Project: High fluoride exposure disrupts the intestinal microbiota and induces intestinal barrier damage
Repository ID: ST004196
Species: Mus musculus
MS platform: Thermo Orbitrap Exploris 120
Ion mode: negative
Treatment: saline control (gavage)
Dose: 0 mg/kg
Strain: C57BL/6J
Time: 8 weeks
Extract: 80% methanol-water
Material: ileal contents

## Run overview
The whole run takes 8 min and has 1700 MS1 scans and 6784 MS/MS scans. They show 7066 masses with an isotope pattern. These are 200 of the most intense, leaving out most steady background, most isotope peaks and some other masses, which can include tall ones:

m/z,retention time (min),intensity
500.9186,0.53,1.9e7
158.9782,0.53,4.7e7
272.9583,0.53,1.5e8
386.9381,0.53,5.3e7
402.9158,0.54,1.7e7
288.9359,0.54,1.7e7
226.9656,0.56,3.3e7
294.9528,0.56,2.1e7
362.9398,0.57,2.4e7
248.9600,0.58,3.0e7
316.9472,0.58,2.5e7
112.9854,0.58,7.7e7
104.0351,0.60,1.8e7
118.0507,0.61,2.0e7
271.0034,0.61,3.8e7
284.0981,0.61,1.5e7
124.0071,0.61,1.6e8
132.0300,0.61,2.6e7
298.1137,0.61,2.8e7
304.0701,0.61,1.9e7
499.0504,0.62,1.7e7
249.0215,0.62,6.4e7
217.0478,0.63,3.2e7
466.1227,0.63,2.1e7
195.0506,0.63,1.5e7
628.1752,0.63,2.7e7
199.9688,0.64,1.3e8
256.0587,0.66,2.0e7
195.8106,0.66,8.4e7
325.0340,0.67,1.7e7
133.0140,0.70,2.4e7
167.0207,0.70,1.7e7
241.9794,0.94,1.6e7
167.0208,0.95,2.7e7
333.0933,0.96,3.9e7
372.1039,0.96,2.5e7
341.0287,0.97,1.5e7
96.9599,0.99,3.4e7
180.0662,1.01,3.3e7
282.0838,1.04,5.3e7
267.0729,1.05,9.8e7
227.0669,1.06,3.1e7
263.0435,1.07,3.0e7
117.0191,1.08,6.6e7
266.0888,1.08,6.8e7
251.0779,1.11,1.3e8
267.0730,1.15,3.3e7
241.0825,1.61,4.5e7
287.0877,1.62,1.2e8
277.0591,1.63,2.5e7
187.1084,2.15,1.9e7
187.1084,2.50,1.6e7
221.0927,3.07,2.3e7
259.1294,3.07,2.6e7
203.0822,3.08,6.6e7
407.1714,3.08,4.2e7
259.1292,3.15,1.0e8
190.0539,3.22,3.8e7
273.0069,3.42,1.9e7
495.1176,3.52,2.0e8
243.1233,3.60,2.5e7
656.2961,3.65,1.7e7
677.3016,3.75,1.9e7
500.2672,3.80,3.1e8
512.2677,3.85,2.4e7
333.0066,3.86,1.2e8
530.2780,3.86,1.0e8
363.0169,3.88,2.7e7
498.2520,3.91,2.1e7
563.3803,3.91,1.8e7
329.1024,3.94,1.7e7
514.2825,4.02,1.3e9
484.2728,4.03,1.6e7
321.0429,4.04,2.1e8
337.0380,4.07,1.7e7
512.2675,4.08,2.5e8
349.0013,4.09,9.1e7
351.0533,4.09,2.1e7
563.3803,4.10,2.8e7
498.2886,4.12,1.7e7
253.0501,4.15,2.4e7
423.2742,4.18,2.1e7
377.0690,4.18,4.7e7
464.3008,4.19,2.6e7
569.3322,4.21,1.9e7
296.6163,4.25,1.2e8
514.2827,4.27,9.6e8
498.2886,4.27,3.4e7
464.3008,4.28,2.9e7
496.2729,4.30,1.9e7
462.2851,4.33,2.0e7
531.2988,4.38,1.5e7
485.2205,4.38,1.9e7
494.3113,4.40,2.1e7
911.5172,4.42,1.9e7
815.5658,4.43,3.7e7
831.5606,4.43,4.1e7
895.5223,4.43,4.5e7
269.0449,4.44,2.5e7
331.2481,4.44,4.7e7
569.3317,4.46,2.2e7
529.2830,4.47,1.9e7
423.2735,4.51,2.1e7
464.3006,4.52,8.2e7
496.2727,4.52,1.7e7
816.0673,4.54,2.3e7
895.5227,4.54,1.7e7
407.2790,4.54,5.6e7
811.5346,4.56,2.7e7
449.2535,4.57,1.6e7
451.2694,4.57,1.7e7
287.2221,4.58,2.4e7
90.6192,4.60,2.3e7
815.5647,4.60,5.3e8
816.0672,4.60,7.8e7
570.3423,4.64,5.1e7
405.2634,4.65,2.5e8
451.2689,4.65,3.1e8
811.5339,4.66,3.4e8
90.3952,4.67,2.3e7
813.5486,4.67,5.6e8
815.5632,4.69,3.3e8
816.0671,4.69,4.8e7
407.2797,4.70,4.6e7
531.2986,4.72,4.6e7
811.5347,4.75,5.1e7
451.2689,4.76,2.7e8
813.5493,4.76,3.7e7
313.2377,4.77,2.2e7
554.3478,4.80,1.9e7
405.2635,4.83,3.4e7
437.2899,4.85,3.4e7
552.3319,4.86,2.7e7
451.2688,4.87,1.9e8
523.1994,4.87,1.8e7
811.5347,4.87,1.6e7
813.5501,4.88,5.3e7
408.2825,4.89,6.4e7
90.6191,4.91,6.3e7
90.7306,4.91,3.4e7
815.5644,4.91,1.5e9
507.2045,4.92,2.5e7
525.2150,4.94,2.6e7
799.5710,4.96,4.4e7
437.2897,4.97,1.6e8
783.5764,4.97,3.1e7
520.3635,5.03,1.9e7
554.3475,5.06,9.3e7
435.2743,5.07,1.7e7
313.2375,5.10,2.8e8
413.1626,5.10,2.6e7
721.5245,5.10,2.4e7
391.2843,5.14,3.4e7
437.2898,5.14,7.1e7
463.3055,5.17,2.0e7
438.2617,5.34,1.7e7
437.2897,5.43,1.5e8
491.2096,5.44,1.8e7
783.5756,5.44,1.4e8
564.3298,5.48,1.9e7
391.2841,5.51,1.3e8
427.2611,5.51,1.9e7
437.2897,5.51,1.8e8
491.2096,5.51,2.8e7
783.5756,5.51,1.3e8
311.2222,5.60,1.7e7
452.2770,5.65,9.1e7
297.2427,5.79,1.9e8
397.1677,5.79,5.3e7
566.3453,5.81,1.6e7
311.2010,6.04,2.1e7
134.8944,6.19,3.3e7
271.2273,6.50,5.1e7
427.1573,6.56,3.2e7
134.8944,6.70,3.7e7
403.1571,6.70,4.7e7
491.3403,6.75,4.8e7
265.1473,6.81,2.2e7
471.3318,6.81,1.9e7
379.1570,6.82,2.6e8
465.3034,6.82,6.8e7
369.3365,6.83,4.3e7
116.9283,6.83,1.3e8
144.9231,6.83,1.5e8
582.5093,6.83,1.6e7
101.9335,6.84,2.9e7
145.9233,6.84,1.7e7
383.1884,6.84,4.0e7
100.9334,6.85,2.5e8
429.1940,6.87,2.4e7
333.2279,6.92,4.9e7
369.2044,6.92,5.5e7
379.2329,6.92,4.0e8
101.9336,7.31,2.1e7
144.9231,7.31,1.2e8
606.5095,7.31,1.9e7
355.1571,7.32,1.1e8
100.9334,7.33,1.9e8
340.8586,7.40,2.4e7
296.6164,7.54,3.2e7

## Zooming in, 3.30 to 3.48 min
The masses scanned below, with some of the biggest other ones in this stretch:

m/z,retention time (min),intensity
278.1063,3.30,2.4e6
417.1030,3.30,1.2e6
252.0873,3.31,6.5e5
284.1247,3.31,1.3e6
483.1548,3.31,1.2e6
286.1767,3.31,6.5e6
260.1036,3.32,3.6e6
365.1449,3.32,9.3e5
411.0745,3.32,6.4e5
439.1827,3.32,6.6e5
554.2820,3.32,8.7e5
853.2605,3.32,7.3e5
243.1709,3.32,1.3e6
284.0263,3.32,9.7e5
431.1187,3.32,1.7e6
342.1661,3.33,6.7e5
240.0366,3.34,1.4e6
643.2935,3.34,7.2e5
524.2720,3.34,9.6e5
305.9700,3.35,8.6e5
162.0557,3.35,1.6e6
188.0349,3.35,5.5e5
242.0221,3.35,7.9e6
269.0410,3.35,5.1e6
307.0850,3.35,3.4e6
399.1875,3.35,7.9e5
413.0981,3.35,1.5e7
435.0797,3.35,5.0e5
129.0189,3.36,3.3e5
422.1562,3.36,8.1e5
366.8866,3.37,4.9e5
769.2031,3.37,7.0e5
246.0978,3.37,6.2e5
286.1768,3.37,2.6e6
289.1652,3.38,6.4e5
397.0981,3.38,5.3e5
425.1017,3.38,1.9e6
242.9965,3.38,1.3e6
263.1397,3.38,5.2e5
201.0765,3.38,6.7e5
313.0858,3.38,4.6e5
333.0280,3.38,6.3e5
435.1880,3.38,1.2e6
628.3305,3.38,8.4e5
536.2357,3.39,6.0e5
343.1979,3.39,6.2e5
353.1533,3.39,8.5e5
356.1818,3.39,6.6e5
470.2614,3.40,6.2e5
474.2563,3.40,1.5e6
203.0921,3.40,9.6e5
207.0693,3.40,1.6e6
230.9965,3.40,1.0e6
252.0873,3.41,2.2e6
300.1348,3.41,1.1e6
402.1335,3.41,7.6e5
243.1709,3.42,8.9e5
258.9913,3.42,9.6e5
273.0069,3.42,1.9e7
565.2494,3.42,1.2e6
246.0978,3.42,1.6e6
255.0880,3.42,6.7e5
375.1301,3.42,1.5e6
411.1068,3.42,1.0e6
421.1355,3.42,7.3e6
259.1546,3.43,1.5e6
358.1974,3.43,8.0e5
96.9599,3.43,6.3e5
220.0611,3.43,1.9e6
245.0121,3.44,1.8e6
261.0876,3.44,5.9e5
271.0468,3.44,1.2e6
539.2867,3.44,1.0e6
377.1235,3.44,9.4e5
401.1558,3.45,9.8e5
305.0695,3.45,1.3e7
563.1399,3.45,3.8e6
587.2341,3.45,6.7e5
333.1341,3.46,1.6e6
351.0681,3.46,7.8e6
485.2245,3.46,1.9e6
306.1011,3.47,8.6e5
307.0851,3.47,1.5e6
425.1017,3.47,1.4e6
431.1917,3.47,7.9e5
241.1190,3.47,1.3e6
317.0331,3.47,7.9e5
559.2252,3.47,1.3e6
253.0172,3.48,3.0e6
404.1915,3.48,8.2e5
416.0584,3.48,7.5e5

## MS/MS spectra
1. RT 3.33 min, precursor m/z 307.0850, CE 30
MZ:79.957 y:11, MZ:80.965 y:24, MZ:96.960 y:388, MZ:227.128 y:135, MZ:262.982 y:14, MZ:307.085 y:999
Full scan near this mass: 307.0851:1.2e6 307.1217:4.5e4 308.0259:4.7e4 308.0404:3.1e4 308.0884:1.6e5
Ion C12H19O7S-, likely [M-H]- of C12H20O7S; structure open. Estimated probability 0.99.
Annotated peaks: 80.965 HO3S-; 96.960 HO4S-; 227.128 C12H19O4- (loss of SO3); 307.085 C12H19O7S- precursor

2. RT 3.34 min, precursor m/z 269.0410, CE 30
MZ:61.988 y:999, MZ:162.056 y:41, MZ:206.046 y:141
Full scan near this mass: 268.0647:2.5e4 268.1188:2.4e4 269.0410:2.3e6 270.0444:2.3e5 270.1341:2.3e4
Composition C10H9N2O7-; not identified further. Estimated probability 0.98.
Annotated peaks: 162.056 C9H8NO2-

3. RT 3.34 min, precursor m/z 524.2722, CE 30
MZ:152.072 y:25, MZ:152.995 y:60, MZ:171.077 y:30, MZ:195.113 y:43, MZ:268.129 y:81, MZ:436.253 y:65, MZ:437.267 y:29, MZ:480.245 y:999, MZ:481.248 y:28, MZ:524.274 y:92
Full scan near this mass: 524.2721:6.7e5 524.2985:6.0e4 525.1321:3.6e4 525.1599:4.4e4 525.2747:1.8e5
Ion C24H38N5O8-, likely [M-H]- of C24H39N5O8; structure open. Estimated probability 0.96.
Annotated peaks: 195.113 C10H15N2O2-; 268.129 C12H18N3O4-; 480.245 C22H34N5O7- (loss of C2H4O); 524.274 C24H38N5O8- precursor

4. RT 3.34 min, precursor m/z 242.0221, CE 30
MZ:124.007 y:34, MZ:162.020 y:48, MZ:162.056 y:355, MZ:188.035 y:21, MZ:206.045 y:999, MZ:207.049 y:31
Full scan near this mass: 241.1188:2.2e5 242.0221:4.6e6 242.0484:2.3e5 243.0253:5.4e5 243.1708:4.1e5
Composition C10H9ClNO4-; not identified further. Estimated probability 0.99.
Annotated peaks: 162.056 C9H8NO2- (loss of CHClO2); 206.045 C10H8NO4- (loss of HCl)

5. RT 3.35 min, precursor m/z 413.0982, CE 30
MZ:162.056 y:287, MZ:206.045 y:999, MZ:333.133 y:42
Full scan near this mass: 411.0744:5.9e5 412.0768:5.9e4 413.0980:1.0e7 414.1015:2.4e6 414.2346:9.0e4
Elutes with scan 4, and the two masses fit one molecule, C10H9NO4, as [M+Cl]- there and [2M-H]- here. The ion is then C20H17N2O8-.
Annotated peaks: 162.056 C9H8NO2-; 206.045 C10H8NO4-

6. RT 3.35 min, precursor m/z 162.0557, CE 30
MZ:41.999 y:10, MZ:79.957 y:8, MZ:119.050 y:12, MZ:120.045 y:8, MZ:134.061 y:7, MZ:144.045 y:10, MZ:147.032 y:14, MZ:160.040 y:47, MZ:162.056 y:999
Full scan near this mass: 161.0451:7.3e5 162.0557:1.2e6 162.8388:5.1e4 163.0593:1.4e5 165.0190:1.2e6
Comes out with scan 4, which has this ion among its fragments, so it may be a piece formed before the scan. Going by this scan only: Composition C9H8NO2-; not identified further. Estimated probability 1.00.
Annotated peaks: 41.999 CNO-; 119.050 C8H7O- (loss of HNCO); 120.045 C7H6NO- (loss of C2H2O); 134.061 C8H8NO- (loss of CO); 144.045 C9H6NO- (loss of H2O); 147.032 C8H5NO2-•; 162.056 C9H8NO2- precursor

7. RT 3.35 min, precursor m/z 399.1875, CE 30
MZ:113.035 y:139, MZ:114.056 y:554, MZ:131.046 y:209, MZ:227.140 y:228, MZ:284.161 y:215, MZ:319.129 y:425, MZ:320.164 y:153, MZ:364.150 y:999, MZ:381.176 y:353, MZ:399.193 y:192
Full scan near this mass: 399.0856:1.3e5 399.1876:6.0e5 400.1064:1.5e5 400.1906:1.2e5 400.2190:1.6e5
Ion C17H27N4O7-, likely [M-H]- of C17H28N4O7; structure open. Estimated probability 0.98. Class: Polypeptides.
Ranked candidates for C17H28N4O7 [M-H]-: CCC(C)C(NC(=O)CNC(=O)C(N)CC(=O)O)C(=O)N1CCCC1C(=O)O (in silico), p=0.09; CC(C)CC(NC(=O)CNC(=O)C(N)CC(=O)O)C(=O)N1CCCC1C(=O)O (in silico), p=0.07; none of these, p=0.84
Annotated peaks: 113.035 C4H5N2O2-; 114.056 C5H8NO2-; 131.046 C4H7N2O3-; 227.140 C11H19N2O3-; 284.161 C13H22N3O4-; 319.129 C16H19N2O5-; 364.150 C17H22N3O6- (loss of H2O + NH3); 381.176 C17H25N4O6- (loss of H2O)

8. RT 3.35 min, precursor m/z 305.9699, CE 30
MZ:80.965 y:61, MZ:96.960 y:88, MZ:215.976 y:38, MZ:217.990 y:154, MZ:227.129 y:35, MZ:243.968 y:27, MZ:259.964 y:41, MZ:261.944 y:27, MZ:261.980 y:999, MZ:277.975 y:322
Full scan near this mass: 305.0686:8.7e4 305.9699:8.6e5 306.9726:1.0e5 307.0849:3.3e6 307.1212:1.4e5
Reads as inorganic or metal-containing ion. Estimated probability 0.80.

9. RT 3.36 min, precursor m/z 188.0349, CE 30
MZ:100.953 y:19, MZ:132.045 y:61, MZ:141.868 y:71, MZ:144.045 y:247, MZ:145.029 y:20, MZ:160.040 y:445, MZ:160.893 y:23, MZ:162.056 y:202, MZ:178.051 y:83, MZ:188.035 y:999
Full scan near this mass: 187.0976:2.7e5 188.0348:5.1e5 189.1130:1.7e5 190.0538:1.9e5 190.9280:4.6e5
Composition C10H6NO3-; not identified further. Estimated probability 0.99.
Annotated peaks: 132.045 C8H6NO- (loss of C2O2); 144.045 C9H6NO- (loss of CO2); 145.029 C9H5O2- (loss of HNCO); 160.040 C9H6NO2- (loss of CO); 188.035 C10H6NO3- precursor

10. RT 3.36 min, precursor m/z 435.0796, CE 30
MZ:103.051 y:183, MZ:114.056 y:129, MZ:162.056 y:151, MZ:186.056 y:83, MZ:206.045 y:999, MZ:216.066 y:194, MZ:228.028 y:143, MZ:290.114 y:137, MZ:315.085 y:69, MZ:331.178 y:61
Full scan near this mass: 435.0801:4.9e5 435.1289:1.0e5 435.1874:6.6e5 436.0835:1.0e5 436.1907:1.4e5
Elutes with scan 4, and together they fit one molecule, C10H9NO4, as [M+Cl]- there and [2M+Na-2H]- here. That would make the ion C20H16N2NaO8-.
Annotated peaks: 103.051 C3H7N2O2-; 114.056 C5H8NO2-; 162.056 C9H8NO2-; 186.056 C11H8NO2-; 206.045 C10H8NO4-; 216.066 C12H10NO3-; 228.028 C10H7NNaO4-

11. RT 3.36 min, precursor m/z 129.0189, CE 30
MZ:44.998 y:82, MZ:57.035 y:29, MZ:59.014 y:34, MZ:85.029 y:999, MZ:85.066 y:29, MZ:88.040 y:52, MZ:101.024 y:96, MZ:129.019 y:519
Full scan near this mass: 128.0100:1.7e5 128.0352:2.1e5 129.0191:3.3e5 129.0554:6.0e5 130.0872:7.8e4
Ion C5H5O4-, likely [M-H]- of C5H6O4; structure open. Estimated probability 0.98.
Ranked candidates for C5H6O4 [M-H]-: Citraconic acid, CC(=CC(=O)O)C(=O)O, p=0.34; 2-methyl-3,4-dioxobutanoic acid, CC(C(=O)O)C(=O)C=O, p=0.07; O=C1CCC(C(=O)O)O1, p=0.04; 2,5-dioxopentanoic acid, O=CCCC(=O)C(=O)O, p=0.04; none of these, p=0.51
Annotated peaks: 44.998 CHO2- (loss of C4H4O2); 85.029 C4H5O2- (loss of CO2); 101.024 C4H5O3- (loss of CO); 129.019 C5H5O4- precursor

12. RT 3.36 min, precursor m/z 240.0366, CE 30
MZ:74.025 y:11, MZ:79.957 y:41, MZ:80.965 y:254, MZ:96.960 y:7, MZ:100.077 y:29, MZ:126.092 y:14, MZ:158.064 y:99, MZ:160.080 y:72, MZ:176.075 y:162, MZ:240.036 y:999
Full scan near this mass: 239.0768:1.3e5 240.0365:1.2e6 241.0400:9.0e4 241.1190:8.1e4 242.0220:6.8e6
Composition C7H14NO4S2-; not identified further. Estimated probability 1.00.
Annotated peaks: 74.025 C2H4NO2-; 80.965 HO3S-; 100.077 C5H10NO-; 126.092 C7H12NO-; 158.064 C7H12NOS- (loss of H2O3S); 160.080 C7H14NOS- (loss of SO3); 176.075 C7H14NO2S- (loss of O2S); 240.036 C7H14NO4S2- precursor

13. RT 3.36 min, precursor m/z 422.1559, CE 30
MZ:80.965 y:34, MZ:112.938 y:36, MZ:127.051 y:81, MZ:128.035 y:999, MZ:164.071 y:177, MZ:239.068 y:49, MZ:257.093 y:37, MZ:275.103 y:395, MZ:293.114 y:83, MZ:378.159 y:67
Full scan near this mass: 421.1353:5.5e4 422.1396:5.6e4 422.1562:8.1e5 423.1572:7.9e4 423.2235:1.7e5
Ion C19H24N3O8-, likely [M-H]- of C19H25N3O8; structure open. Estimated probability 1.00. Class: Carboxylic acids and derivatives.
Ranked candidates for C19H25N3O8 [M-H]-: Glu-Glu-Phe, NC(CCC(=O)O)C(=O)NC(CCC(=O)O)C(=O)NC(Cc1ccccc1)C(=O)O, p=0.23; NC(CCC(=O)NC(CCC(=O)O)C(=O)NC(Cc1ccccc1)C(=O)O)C(=O)O (in silico), p=0.06; none of these, p=0.71
Annotated peaks: 127.051 C5H7N2O2-; 128.035 C5H6NO3-; 164.071 C9H10NO2-; 239.068 C10H11N2O5-; 275.103 C14H15N2O4-; 293.114 C14H17N2O5-

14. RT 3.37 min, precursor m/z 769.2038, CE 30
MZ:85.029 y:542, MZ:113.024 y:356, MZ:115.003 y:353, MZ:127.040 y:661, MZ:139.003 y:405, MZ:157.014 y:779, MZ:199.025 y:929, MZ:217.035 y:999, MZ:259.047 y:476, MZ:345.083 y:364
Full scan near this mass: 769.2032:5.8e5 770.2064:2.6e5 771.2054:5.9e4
Formula: undetermined. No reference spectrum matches.

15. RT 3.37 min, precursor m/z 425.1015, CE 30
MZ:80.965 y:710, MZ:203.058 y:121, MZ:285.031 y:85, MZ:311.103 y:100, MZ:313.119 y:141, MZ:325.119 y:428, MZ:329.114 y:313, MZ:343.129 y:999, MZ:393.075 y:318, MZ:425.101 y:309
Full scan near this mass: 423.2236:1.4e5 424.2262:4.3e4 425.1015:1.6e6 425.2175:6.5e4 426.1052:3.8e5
Ion C18H21N2O8S-, likely [M-H]- of C18H22N2O8S; structure open. Estimated probability 0.95.
Annotated peaks: 80.965 HO3S-; 203.058 C11H9NO3-•; 311.103 C17H15N2O4-; 313.119 C17H17N2O4-; 325.119 C18H17N2O4-; 329.114 C17H17N2O5- (loss of CH4O3S); 343.129 C18H19N2O5- (loss of H2O3S); 393.075 C17H17N2O7S- (loss of CH4O); 425.101 C18H21N2O8S- precursor

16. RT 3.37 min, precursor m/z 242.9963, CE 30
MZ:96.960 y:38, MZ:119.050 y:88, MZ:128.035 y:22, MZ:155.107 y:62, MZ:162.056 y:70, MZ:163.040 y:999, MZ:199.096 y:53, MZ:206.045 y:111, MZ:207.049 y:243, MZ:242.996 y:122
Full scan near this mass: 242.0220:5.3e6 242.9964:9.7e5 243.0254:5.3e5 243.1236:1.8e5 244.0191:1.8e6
Tentatively 4-Hydroxycinnamic acid sulfate, O=C(O)C=Cc1ccc(OS(=O)(=O)O)cc1 or a related isomer (C9H8O6S, [M-H]-). Estimated probability 0.59. The spectrum may be mixed.
Annotated peaks: 119.050 C8H7O-; 163.040 C9H7O3- (loss of SO3); 242.996 C9H7O6S- precursor

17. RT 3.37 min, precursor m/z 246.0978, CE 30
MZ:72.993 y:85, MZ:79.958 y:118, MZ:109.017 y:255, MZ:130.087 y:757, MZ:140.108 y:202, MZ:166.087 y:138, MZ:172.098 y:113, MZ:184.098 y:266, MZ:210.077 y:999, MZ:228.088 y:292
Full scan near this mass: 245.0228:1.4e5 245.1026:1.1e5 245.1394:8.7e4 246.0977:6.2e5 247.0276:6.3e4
Ion C10H16NO6-, likely [M-H]- of C10H17NO6; structure open. Estimated probability 0.98. Class: Carboxylic acids and derivatives.
Ranked candidates for C10H17NO6 [M-H]-: CCC(C)C(NC(=O)CC(O)C(=O)O)C(=O)O, p=0.23; CCC(C)C(NC(=O)C(O)CC(=O)O)C(=O)O (in silico), p=0.05; none of these, p=0.72
Annotated peaks: 72.993 C2HO3-; 109.017 C5H3NO2-•; 130.087 C6H12NO2-; 140.108 C8H14NO-; 166.087 C9H12NO2- (loss of CH4O4); 172.098 C8H14NO3- (loss of C2H2O3); 184.098 C9H14NO3- (loss of CH2O3); 210.077 C10H12NO4- (loss of 2 H2O); 228.088 C10H14NO5- (loss of H2O)

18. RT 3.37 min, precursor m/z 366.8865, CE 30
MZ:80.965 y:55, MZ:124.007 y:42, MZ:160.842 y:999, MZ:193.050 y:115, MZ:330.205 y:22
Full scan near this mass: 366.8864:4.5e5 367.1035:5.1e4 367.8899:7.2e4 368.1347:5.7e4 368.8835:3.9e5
Reads as inorganic or metal-containing ion. Estimated probability 0.80.

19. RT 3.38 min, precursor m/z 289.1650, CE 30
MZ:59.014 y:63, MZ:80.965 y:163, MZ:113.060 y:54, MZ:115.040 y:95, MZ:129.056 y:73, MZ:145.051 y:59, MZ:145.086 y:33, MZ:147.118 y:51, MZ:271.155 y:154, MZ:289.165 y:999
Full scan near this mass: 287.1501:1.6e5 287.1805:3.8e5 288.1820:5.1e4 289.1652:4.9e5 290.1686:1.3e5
Ion C14H25O6-, likely [M-H]- of C14H26O6; structure open. Estimated probability 0.99. Class: Fatty Acyls.
Annotated peaks: 59.014 C2H3O2-; 113.060 C6H9O2-; 115.040 C5H7O3-; 129.056 C6H9O3-; 145.051 C6H9O4-; 145.086 C7H13O3-; 147.118 C11H15-; 271.155 C14H23O5- (loss of H2O); 289.165 C14H25O6- precursor

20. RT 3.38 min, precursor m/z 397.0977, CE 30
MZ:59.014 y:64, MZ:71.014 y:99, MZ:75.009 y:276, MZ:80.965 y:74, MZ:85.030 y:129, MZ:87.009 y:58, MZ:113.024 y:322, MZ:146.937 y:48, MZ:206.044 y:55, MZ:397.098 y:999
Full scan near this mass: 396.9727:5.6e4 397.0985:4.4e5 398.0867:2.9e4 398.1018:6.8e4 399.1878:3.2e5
Tentative composition C14H21O13-. Estimated probability 0.66.
Annotated peaks: 59.014 C2H3O2-; 71.014 C3H3O2-; 75.009 C2H3O3-; 85.030 C4H5O2-; 87.009 C3H3O3-; 113.024 C5H5O3-; 397.098 C14H21O13- precursor

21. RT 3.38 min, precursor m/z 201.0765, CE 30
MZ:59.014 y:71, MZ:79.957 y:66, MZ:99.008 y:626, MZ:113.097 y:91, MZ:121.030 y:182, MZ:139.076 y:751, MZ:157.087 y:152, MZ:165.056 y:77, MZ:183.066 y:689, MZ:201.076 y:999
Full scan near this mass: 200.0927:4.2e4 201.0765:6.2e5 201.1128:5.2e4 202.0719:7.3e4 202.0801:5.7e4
Tentatively 4-oxononanedioic acid, O=C(O)CCCCC(=O)CCC(=O)O (C9H14O5, [M-H]-). Estimated probability 0.67. Class: Keto acids and derivatives.
Ranked candidates for C9H14O5 [M-H]-: 4-oxononanedioic acid, O=C(O)CCCCC(=O)CCC(=O)O, p=0.67; none of these, p=0.33
Annotated peaks: 59.014 C2H3O2-; 99.008 C4H3O3-; 113.097 C7H13O- (loss of C2O4); 121.030 C7H5O2-; 139.076 C8H11O2- (loss of CH2O3); 157.087 C8H13O3- (loss of CO2); 165.056 C9H9O3- (loss of 2 H2O); 183.066 C9H11O4- (loss of H2O); 201.076 C9H13O5- precursor

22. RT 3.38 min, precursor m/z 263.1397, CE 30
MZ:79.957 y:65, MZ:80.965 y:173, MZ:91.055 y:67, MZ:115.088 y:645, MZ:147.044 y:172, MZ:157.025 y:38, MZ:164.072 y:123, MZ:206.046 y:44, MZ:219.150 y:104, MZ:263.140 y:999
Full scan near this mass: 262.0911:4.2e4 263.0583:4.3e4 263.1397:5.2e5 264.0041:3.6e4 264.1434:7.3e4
[M-H]- of C14H20N2O3. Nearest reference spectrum Valylphenylalanine, CC(C)C(N)C(=O)NC(Cc1ccccc1)C(=O)O; the fit is partial, so an isomer is as likely. Class: Organic acids and derivatives > Carboxylic acids and derivatives.
Annotated peaks: 91.055 C7H7-; 115.088 C5H11N2O-; 147.044 C9H7O2-; 164.072 C9H10NO2- (loss of C5H9NO); 219.150 C13H19N2O- (loss of CO2); 263.140 C14H19N2O3- precursor

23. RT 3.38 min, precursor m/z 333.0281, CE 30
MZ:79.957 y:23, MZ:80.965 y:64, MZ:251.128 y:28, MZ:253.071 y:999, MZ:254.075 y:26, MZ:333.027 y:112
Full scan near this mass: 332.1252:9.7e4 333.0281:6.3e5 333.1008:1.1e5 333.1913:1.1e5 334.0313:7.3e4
Ion C12H13O9S-, likely [M-H]- of C12H14O9S; structure open. Estimated probability 0.97.
Ranked candidates for C12H14O9S [M-H]-: O=C(C=Cc1ccc(O)c(O)c1)OCC(CO)OS(=O)(=O)O (in silico), p=0.07; O=C(C=Cc1ccc(O)c(O)c1)OCC(O)COS(=O)(=O)O (in silico), p=0.05; none of these, p=0.88
Annotated peaks: 80.965 HO3S-; 253.071 C12H13O6- (loss of SO3); 333.027 C12H13O9S- precursor

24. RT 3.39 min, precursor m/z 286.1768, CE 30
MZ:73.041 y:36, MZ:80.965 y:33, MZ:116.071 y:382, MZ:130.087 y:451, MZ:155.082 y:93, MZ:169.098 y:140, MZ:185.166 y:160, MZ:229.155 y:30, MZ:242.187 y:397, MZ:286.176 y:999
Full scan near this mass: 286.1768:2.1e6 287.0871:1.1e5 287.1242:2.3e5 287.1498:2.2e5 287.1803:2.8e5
Ion C13H24N3O4-, likely [M-H]- of C13H25N3O4; structure open. Estimated probability 0.99.
Ranked candidates for C13H25N3O4 [M-H]-: Gly-Ile-Val, CCC(C)C(NC(=O)CN)C(=O)NC(C(=O)O)C(C)C, p=0.07; Gly-Leu-Val, CC(C)CC(NC(=O)CN)C(=O)NC(C(=O)O)C(C)C, p=0.04; none of these, p=0.89
Annotated peaks: 73.041 C2H5N2O-; 116.071 C5H10NO2-; 130.087 C6H12NO2-; 155.082 C7H11N2O2-; 169.098 C8H13N2O2-; 185.166 C10H21N2O-; 229.155 C11H21N2O3- (loss of C2H3NO); 242.187 C12H24N3O2- (loss of CO2); 286.176 C13H24N3O4- precursor

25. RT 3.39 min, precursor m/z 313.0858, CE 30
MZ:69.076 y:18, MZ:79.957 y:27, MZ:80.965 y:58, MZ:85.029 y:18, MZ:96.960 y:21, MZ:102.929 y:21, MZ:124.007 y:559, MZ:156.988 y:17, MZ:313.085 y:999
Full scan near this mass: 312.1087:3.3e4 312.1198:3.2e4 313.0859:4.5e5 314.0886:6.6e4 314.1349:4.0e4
Ion C13H17N2O5S-, likely [M-H]- of C13H18N2O5S; structure open. Estimated probability 1.00.
Ranked candidates for C13H18N2O5S [M-H]-: 2-[(2-acetamido-3-phenylpropanoyl)amino]ethanesulfonic acid, CC(=O)NC(Cc1ccccc1)C(=O)NCCS(=O)(=O)O (in silico), p=0.15; none of these, p=0.85
Annotated peaks: 80.965 HO3S-; 124.007 C2H6NO3S-; 313.085 C13H17N2O5S- precursor

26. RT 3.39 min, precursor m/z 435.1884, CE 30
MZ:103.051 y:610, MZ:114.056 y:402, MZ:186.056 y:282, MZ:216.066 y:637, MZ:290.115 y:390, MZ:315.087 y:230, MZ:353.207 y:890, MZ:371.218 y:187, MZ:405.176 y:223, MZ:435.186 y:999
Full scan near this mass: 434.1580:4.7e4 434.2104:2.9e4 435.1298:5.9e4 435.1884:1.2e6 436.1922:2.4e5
Formula: undetermined. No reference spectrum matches.

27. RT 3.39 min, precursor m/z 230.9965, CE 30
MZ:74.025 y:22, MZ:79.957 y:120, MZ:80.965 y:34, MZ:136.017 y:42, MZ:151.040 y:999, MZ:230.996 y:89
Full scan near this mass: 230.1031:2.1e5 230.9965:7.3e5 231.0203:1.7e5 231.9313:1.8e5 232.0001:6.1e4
Ion C8H7O6S-, likely [M-H]- of C8H8O6S; structure open. Estimated probability 0.97.
Ranked candidates for C8H8O6S [M-H]-: 2-[4-(sulfooxy)phenyl]acetic acid, O=C(O)Cc1ccc(OS(=O)(=O)O)cc1, p=0.35; 3-Hydroxyphenylaceitic acid sulfate, O=C(O)Cc1cccc(OS(=O)(=O)O)c1, p=0.04; none of these, p=0.61
Annotated peaks: 151.040 C8H7O3- (loss of SO3); 230.996 C8H7O6S- precursor

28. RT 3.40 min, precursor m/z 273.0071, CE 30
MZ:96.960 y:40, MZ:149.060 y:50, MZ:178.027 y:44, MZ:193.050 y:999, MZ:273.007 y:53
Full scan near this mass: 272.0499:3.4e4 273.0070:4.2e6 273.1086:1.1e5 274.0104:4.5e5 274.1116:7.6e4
Ion C10H9O7S-, likely [M-H]- of C10H10O7S; structure open. Estimated probability 1.00. Class: Cinnamic acids and derivatives.
Ranked candidates for C10H10O7S [M-H]-: ferulic acid 4-sulfate, COc1cc(C=CC(=O)O)ccc1OS(=O)(=O)O, p=0.48; Isoferulic acid 3-sulfate, COc1ccc(C=CC(=O)O)cc1OS(=O)(=O)O, p=0.09; none of these, p=0.43
Annotated peaks: 149.060 C9H9O2-; 193.050 C10H9O4- (loss of SO3); 273.007 C10H9O7S- precursor

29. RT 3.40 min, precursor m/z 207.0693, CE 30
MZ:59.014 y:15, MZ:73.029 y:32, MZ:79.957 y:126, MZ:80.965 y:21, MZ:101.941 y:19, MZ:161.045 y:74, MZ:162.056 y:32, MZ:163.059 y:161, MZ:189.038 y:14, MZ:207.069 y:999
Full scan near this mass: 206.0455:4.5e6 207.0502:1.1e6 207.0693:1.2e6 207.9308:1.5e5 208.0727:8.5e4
Ion C8H15O4S-, likely [M-H]- of C8H16O4S; structure open. The spectrum may be mixed.

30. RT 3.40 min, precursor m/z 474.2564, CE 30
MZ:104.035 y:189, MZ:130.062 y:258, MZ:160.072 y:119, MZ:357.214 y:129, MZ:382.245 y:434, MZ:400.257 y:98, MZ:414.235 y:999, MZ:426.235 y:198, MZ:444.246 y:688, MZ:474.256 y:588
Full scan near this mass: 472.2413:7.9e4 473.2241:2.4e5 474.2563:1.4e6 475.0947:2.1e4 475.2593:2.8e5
Tentative composition C20H36N5O8-. Estimated probability 0.61.
Annotated peaks: 104.035 C3H6NO3-; 130.062 C4H8N3O2-; 160.072 C5H10N3O3-; 357.214 C16H29N4O5-; 382.245 C18H32N5O4- (loss of C2H4O4); 400.257 C18H34N5O5- (loss of C2H2O3); 414.235 C18H32N5O6- (loss of C2H4O2); 426.235 C19H32N5O6- (loss of CH4O2); 444.246 C19H34N5O7- (loss of CH2O); 474.256 C20H36N5O8- precursor

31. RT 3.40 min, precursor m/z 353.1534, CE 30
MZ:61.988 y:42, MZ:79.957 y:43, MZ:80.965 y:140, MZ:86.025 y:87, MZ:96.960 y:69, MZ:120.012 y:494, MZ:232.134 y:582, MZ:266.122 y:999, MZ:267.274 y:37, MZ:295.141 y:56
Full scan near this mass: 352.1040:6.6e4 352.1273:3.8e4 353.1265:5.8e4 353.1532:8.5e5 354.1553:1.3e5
Ion C17H25N2O4S-; neutral C17H26N2O4S, RDBE 6; structure open.
Annotated peaks: 80.965 HO3S-; 86.025 C3H4NO2-; 96.960 HO4S-; 120.012 C3H6NO2S-; 232.134 C14H18NO2-; 266.122 C14H20NO2S- (loss of C3H5NO2)

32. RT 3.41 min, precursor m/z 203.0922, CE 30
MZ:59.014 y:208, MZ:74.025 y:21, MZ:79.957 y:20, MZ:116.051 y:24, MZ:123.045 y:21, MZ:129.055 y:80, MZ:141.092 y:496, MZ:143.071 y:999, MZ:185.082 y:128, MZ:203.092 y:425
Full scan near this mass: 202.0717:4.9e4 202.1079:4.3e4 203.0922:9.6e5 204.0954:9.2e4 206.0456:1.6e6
Composition C9H15O5-; not identified further. Estimated probability 1.00. Class: Hydroxy acids and derivatives.
Annotated peaks: 59.014 C2H3O2-; 129.055 C6H9O3- (loss of C3H6O2); 141.092 C8H13O2- (loss of CH2O3); 143.071 C7H11O3- (loss of C2H4O2); 185.082 C9H13O4- (loss of H2O); 203.092 C9H15O5- precursor

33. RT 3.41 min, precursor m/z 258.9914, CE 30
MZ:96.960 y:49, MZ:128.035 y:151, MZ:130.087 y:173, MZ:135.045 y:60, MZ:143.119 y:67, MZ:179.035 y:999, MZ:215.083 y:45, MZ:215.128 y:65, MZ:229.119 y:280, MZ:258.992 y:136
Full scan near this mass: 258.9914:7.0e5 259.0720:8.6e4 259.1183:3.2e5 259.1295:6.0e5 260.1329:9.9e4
Ion C9H7O7S-, likely [M-H]- of C9H8O7S; structure open. Estimated probability 0.99.
Annotated peaks: 96.960 HO4S-; 135.045 C8H7O2-; 179.035 C9H7O4- (loss of SO3); 258.992 C9H7O7S- precursor

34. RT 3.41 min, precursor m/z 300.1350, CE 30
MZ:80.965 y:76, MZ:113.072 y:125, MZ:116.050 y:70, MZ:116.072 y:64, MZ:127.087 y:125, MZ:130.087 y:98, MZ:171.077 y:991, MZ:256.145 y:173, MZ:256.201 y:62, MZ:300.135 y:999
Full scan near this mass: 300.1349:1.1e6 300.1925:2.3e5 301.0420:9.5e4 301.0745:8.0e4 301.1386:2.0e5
Tentatively prolyltryptophan, O=C(O)C(Cc1c[nH]c2ccccc12)NC(=O)C1CCCN1 or a related isomer (C16H19N3O3, [M-H]-). Estimated probability 0.67. Class: Carboxylic acids and derivatives.
Annotated peaks: 113.072 C5H9N2O-; 116.050 C8H6N-; 116.072 C5H10NO2-; 127.087 C6H11N2O-; 130.087 C6H12NO2-; 171.077 C7H11N2O3-; 256.145 C15H18N3O- (loss of CO2); 300.135 C16H18N3O3- precursor

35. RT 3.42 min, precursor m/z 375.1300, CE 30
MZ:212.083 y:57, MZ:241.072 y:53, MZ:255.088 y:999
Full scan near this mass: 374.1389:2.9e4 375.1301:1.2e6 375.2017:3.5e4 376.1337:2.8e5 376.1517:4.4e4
[M-H]- of C17H20N4O6, probably Riboflavin, Cc1cc2nc3c(=O)[nH]c(=O)nc-3n(CC(O)C(O)C(O)CO)c2cc1C. Estimated probability 0.79. Class: Pteridines and derivatives.
Ranked candidates for C17H20N4O6 [M-H]-: Riboflavin, Cc1cc2nc3c(=O)[nH]c(=O)nc-3n(CC(O)C(O)C(O)CO)c2cc1C, p=0.79; Cc1cc(CC(O)C(O)C(O)CO)c2nc3[nH]c(=O)[nH]c(=O)c3nc2c1C, p=0.07; Cc1cc2nc(-c3nnco3)c(=O)n(CC(O)C(O)C(O)CO)c2cc1C, p=0.04; none of these, p=0.10
Annotated peaks: 212.083 C12H10N3O-; 241.072 C12H9N4O2- from *n1c2nc(=O)[nH]c(=O)c-2nc2cc(C)c(C)cc21; 255.088 C13H11N4O2- from *Cn1c2nc(=O)[nH]c(=O)c-2nc2cc(C)c(C)cc21

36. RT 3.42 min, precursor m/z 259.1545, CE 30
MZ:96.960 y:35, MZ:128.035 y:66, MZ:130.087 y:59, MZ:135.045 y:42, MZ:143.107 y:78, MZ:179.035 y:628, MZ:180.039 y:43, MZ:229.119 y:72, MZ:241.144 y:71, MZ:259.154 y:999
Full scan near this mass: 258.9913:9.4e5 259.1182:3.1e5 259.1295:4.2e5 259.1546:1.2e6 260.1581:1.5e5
Ion C13H23O5-, likely [M-H]- of C13H24O5; structure open. The spectrum may be mixed.

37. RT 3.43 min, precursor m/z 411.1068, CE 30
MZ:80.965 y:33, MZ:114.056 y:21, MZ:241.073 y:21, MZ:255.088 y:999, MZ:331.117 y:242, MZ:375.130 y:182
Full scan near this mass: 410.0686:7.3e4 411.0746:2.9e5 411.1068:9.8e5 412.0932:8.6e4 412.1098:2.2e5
Comes out with scan 35, and together they fit one molecule, C17H20N4O6, as [M-H]- there and [M+Cl]- here. [M+Cl]- of C17H20N4O6, probably Riboflavin, Cc1cc2nc3c(=O)[nH]c(=O)nc-3n(CC(O)C(O)C(O)CO)c2cc1C. Estimated probability 0.73. Class: Pteridines and derivatives.
Ranked candidates for C17H20N4O6 [M+Cl]-: Riboflavin, Cc1cc2nc3c(=O)[nH]c(=O)nc-3n(CC(O)C(O)C(O)CO)c2cc1C, p=0.73; Cc1cc2nc(-c3nnco3)c(=O)n(CC(O)C(O)C(O)CO)c2cc1C, p=0.07; Cc1cc(CC(O)C(O)C(O)CO)c2nc3[nH]c(=O)[nH]c(=O)c3nc2c1C, p=0.05; Cc1cc2nc3[nH]c(=O)n(CC(O)C(O)C(O)CO)c(=O)c3nc2cc1C, p=0.05; Cc1cccc2c1nc1c(=O)n(C)c(=O)nc-1n2CC(O)C(O)C(O)CO, p=0.04; none of these, p=0.06
Annotated peaks: 255.088 C13H11N4O2- from *Cn1c2nc(=O)[nH]c(=O)c-2nc2cc(C)c(C)cc21; 375.130 C17H19N4O6- (loss of HCl)

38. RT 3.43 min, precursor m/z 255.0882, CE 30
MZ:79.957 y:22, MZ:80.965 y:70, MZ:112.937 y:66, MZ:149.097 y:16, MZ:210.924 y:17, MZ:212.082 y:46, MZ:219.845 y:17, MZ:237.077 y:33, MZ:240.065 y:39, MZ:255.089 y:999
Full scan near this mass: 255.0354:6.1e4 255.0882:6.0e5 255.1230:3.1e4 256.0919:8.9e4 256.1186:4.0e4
Precursor loses H2O to 237.077, HNCO to 212.082. Formula: undetermined. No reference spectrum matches.

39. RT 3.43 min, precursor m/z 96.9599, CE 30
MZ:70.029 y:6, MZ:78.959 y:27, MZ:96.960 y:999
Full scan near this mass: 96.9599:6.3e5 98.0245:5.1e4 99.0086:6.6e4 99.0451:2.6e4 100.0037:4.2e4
Composition HO4S-; not identified further. May be an in-source fragment.

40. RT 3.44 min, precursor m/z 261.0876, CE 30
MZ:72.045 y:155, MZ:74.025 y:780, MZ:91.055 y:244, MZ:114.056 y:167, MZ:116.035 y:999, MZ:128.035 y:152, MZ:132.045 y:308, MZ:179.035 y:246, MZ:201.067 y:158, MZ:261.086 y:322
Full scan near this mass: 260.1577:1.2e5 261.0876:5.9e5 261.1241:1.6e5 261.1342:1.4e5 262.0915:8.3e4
Composition C13H13N2O4-; not identified further. Estimated probability 1.00.
Annotated peaks: 72.045 C3H6NO-; 74.025 C2H4NO2-; 91.055 C7H7-; 114.056 C5H8NO2-; 116.035 C4H6NO3-; 128.035 C5H6NO3-; 132.045 C8H6NO-; 179.035 C9H7O4- (loss of C4H6N2); 201.067 C11H9N2O2- (loss of C2H4O2); 261.086 C13H13N2O4- precursor

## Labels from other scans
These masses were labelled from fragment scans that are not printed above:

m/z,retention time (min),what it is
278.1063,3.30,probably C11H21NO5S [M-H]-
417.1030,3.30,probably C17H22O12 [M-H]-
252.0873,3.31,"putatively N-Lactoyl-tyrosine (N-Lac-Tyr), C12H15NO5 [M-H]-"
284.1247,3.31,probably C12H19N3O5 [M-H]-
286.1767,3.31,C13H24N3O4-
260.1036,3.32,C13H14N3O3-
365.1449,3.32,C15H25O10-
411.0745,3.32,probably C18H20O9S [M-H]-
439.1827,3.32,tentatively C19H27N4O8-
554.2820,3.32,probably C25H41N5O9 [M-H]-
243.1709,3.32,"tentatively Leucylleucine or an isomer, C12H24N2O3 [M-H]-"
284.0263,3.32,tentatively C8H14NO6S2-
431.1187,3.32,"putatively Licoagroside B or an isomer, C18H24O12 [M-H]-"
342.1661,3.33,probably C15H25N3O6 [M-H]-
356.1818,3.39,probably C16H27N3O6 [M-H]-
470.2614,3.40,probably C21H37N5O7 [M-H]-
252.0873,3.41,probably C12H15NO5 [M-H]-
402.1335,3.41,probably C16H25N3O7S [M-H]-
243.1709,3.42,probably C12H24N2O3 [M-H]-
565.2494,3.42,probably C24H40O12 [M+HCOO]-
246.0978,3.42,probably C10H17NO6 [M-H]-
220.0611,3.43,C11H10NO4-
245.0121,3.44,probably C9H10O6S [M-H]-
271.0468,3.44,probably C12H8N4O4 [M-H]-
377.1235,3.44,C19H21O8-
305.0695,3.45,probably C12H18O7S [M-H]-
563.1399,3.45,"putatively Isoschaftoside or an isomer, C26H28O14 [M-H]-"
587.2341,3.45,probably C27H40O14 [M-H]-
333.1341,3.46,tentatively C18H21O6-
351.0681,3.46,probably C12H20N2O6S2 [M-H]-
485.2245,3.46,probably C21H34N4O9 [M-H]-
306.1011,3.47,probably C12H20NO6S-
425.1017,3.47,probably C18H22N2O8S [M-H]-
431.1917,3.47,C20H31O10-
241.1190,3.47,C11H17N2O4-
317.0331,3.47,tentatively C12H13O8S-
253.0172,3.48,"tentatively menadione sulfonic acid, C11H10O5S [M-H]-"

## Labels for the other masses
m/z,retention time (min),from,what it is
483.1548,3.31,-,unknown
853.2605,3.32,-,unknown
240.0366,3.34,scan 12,C7H14NO4S2-
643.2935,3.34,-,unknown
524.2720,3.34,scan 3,probably C24H39N5O8 [M-H]-
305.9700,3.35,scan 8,probably an inorganic or metal-containing ion
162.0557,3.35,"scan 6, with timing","C9H8NO2-, probably an in-source fragment of the molecule that gives 413.0981 (tentatively C20H17N2O8-)"
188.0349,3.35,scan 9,C10H6NO3-
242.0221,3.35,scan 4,"C10H9ClNO4-, which with 269.0410, 413.0981 and 435.0797 fits [M+Cl]- of C10H9NO4"
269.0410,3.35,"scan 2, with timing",probably [M+NO3]- of the molecule that gives 242.0221 (C10H9NO4)
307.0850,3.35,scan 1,probably C12H20O7S [M-H]-
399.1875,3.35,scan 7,probably C17H28N4O7 [M-H]-
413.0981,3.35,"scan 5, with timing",probably [2M-H]- of the molecule that gives 242.0221 (C10H9NO4)
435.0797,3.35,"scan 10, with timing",probably [2M+Na-2H]- of the molecule that gives 242.0221 (C10H9NO4)
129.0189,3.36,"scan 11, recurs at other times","probably C5H6O4 [M-H]- (perhaps background, or a peak's tail)"
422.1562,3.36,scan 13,probably C19H25N3O8 [M-H]-
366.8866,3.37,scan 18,probably an inorganic or metal-containing ion
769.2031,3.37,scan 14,unknown
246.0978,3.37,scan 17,probably C10H17NO6 [M-H]-
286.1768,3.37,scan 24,probably C13H25N3O4 [M-H]-
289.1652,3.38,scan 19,probably C14H26O6 [M-H]-
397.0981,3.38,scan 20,tentatively C14H21O13-
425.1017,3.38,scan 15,probably C18H22N2O8S [M-H]-
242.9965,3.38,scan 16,"tentatively 4-Hydroxycinnamic acid sulfate or an isomer, C9H8O6S [M-H]- (the spectrum may be mixed)"
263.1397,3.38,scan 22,"tentatively Valylphenylalanine or an isomer, C14H20N2O3 [M-H]-"
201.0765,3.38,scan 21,"tentatively 4-oxononanedioic acid, C9H14O5 [M-H]-"
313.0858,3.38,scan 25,probably C13H18N2O5S [M-H]-
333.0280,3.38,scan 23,probably C12H14O9S [M-H]-
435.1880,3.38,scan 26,unknown
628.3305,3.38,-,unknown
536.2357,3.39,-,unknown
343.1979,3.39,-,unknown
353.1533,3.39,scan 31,C17H25N2O4S-
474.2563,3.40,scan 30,tentatively C20H36N5O8-
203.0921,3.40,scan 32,C9H15O5-
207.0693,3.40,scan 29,probably C8H16O4S [M-H]- (the spectrum may be mixed)
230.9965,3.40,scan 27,probably C8H8O6S [M-H]-
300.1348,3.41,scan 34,"tentatively prolyltryptophan or an isomer, C16H19N3O3 [M-H]-"
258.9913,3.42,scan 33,probably C9H8O7S [M-H]-
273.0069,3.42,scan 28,probably C10H10O7S [M-H]-
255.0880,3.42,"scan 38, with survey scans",probably an isotope peak of 252.0873
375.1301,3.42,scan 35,"likely Riboflavin, C17H20N4O6 [M-H]-"
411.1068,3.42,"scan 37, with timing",probably [M+Cl]- of the molecule that gives 375.1301 (likely Riboflavin)
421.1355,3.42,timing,probably [M+HCOO]- of the molecule that gives 375.1301 (likely Riboflavin)
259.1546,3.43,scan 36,probably C13H24O5 [M-H]- (the spectrum may be mixed)
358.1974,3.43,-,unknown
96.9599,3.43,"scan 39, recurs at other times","probably HO4S- (perhaps background, or a peak's tail)"
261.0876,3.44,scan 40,C13H13N2O4-
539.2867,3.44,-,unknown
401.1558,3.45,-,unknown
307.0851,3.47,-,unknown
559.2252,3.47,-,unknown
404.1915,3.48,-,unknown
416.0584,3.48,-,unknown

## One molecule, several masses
- At 3.35 min, 4 masses probably come from one molecule, C10H9NO4: 242.0221 [M+Cl]-, 269.0410 [M+NO3]-, 413.0981 [2M-H]- and 435.0797 [2M+Na-2H]-.
- At 3.42 min, 3 masses probably come from one molecule, likely Riboflavin (C17H20N4O6): 375.1301 [M-H]-, 421.1355 [M+HCOO]- and 411.1068 [M+Cl]-.